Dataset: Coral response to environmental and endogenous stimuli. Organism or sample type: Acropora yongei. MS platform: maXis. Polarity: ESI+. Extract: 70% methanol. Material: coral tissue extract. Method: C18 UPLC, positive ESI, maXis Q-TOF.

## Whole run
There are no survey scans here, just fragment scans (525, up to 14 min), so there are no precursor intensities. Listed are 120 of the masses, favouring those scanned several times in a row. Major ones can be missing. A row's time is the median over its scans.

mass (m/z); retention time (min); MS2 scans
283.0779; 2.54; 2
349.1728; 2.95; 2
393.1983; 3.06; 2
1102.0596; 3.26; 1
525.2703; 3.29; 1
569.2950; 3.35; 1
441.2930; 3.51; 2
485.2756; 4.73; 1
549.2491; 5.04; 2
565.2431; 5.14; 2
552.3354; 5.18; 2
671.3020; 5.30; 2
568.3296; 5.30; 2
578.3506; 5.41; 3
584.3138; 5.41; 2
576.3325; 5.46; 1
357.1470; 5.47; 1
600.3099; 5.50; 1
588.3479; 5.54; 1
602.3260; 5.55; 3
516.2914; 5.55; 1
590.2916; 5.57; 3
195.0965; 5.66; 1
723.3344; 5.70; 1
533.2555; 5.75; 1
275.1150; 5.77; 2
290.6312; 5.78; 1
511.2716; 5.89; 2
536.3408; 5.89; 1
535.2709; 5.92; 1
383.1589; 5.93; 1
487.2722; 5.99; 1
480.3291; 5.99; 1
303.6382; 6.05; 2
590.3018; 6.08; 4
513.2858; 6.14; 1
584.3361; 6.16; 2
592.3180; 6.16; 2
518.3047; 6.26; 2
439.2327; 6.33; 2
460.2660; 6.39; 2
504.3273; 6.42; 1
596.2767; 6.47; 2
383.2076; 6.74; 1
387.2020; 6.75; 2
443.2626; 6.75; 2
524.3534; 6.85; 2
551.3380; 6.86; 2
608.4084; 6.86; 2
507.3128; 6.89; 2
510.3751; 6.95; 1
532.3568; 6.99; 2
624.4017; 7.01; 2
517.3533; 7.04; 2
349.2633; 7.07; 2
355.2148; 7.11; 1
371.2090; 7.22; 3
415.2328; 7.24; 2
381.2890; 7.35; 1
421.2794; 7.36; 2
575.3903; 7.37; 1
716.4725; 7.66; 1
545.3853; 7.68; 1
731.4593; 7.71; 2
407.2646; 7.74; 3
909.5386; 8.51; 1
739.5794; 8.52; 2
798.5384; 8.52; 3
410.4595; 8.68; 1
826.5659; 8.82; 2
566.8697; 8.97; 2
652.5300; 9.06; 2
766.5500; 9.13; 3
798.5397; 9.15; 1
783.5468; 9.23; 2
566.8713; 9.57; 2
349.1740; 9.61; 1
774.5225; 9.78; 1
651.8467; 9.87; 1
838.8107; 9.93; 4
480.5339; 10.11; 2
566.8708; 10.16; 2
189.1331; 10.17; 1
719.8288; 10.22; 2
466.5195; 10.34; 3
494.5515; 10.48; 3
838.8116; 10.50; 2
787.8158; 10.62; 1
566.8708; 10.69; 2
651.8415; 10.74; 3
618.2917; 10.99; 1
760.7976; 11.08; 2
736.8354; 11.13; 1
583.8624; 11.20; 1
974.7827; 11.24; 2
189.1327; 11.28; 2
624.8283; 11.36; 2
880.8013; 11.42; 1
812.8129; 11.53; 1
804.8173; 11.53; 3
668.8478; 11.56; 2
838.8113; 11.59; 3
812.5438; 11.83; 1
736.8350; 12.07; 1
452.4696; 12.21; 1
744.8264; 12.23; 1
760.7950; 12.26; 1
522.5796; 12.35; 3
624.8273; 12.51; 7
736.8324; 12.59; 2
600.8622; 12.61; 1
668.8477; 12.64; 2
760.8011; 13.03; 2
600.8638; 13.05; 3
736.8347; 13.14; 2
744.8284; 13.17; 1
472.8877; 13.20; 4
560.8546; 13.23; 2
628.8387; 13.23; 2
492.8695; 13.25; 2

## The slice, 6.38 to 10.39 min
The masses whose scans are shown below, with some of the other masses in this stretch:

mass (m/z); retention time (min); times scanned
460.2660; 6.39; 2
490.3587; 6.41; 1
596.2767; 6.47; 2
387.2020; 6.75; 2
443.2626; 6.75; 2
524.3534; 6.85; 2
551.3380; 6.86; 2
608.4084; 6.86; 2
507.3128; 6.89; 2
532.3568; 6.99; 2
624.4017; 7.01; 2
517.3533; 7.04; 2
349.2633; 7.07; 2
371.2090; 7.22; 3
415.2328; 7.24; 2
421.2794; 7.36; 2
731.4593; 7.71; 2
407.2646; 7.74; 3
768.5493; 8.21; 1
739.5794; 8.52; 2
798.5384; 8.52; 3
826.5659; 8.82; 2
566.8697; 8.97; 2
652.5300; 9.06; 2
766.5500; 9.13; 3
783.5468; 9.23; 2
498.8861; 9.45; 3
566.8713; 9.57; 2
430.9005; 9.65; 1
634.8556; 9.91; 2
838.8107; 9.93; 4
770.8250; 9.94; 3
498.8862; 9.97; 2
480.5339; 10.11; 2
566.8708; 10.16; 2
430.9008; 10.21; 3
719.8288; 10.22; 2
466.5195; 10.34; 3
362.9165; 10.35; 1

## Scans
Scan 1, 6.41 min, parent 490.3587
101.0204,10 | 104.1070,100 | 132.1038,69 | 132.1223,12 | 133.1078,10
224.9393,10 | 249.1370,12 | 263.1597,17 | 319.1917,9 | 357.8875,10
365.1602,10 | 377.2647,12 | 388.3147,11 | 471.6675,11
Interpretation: Best ion formula, uncertain: C29H48NO5+. A better scan would help confirm this.

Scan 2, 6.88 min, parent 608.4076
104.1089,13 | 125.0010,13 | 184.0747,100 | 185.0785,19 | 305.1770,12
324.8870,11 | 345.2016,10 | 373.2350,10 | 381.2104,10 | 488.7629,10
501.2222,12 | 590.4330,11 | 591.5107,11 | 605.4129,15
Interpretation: Probably LPC 26:5, C34H60NO7P, as [M+H-H2O]+.
Fragment ions: 104.1089 = C5H14NO+; 125.0010 = C2H6O4P+

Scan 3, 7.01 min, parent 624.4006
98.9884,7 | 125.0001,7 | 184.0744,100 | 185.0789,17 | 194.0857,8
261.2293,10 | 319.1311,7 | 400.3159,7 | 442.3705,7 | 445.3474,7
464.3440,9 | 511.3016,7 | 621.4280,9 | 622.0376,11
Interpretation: Tentatively the lipid LPC 26:6 (C34H58NO7P, [M+H]+).
Fragment ions: 125.0001 = C2H6O4P+; 442.3705 = C29H48NO2+; 511.3016 = C31H44O4P+

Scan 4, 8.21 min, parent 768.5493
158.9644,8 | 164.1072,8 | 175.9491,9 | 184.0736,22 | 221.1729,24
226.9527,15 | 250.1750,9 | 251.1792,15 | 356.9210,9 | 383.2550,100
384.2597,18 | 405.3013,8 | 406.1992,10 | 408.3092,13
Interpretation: Best ion formula, uncertain: C43H79NO8P+.
Fragment ions: 164.1072 = C10H14NO+; 221.1729 = C11H25O4+; 405.3013 = C25H41O4+; 408.3092 = C24H42NO4+

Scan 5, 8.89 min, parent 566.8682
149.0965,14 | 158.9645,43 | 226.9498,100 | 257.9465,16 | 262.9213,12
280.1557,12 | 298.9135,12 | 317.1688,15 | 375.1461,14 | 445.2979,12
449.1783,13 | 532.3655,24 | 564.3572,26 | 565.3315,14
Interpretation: Reads as inorganic or metal-containing ion. A better scan would help confirm this.

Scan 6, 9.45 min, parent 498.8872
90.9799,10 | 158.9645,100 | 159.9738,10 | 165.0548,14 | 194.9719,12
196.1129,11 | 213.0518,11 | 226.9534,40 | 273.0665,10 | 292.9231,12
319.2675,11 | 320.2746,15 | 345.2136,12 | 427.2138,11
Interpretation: Reads as inorganic or metal-containing ion. A better scan would help confirm this.

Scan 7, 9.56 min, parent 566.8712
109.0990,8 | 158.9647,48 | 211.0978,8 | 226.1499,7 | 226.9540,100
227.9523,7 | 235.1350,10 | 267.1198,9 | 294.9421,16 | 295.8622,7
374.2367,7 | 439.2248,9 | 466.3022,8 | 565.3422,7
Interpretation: Reads as inorganic or metal-containing ion. A better scan would help confirm this.

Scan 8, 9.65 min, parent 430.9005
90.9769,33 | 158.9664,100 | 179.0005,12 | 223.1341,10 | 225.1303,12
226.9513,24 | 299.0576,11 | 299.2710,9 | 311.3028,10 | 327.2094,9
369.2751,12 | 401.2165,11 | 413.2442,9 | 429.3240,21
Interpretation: Reads as inorganic or metal-containing ion. A better scan would help confirm this.

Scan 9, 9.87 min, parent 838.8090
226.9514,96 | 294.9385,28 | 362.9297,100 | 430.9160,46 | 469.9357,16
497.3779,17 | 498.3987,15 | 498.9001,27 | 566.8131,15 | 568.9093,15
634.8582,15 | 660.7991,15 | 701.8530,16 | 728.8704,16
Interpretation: Probably not a sample metabolite as such: salt cluster ion, C9H11N2O25Na11K+. A better scan would help confirm this.

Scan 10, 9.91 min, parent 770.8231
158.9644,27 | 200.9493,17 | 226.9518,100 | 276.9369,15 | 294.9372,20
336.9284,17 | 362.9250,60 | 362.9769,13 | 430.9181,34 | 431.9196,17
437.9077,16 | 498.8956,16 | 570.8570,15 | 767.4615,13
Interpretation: Probably not a sample metabolite as such: salt cluster ion, C8H13O23S2Na10+. A better scan would help confirm this.

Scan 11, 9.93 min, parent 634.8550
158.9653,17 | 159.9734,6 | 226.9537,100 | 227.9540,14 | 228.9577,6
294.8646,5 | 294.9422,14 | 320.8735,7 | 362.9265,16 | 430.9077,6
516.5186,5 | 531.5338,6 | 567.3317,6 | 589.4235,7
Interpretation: Reads as inorganic or metal-containing ion. A better scan would help confirm this.

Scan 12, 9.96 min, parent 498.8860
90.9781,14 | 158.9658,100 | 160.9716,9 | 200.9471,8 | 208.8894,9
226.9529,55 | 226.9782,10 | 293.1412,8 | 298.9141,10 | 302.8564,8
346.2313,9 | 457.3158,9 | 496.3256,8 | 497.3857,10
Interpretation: Reads as inorganic or metal-containing ion. A better scan would help confirm this.

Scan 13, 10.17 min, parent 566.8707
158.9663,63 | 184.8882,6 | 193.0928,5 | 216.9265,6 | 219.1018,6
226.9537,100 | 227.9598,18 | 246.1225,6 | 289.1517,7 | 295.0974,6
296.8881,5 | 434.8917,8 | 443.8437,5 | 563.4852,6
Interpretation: Reads as inorganic or metal-containing ion. A better scan would help confirm this.

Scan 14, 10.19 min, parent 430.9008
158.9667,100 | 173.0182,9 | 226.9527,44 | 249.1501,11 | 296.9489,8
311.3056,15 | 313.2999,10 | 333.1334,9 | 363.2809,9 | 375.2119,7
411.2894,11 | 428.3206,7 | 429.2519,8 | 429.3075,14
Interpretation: Reads as inorganic or metal-containing ion. A better scan would help confirm this.

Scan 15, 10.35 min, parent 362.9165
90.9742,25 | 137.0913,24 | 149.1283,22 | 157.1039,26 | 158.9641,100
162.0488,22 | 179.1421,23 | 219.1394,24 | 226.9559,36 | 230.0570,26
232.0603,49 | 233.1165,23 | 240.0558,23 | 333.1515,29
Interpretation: Reads as inorganic or metal-containing ion. A better scan would help confirm this.

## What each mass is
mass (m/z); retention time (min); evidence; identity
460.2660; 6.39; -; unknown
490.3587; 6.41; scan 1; tentatively C29H48NO5+
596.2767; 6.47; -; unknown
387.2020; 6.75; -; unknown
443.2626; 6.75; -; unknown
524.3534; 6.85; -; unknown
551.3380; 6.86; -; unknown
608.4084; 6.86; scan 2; likely LPC 26:5, C34H60NO7P [M+H-H2O]+
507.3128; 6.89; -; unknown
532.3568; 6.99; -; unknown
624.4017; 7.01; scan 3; tentatively LPC 26:6, C34H58NO7P [M+H]+
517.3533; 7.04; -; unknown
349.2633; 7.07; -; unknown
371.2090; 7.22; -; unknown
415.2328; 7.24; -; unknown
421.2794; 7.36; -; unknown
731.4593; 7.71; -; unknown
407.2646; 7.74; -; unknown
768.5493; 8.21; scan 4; tentatively C43H79NO8P+
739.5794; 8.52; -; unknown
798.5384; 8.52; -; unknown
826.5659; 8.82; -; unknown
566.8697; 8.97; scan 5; probably an inorganic or metal-containing ion
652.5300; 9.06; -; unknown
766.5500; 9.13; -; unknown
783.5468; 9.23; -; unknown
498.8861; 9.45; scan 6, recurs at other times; probably an inorganic or metal-containing ion (perhaps background, or a peak's tail)
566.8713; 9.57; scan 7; probably an inorganic or metal-containing ion
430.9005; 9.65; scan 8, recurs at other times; probably an inorganic or metal-containing ion (perhaps background, or a peak's tail)
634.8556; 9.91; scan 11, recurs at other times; probably an inorganic or metal-containing ion (perhaps background, or a peak's tail)
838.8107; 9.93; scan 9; probably a salt cluster ion
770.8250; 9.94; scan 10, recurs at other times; probably a salt cluster ion (perhaps background, or a peak's tail)
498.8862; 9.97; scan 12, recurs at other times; probably an inorganic or metal-containing ion (perhaps background, or a peak's tail)
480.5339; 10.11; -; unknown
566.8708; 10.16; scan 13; probably an inorganic or metal-containing ion
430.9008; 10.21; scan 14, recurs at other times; probably an inorganic or metal-containing ion (perhaps background, or a peak's tail)
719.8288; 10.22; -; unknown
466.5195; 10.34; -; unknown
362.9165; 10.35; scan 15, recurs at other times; probably an inorganic or metal-containing ion (perhaps background, or a peak's tail)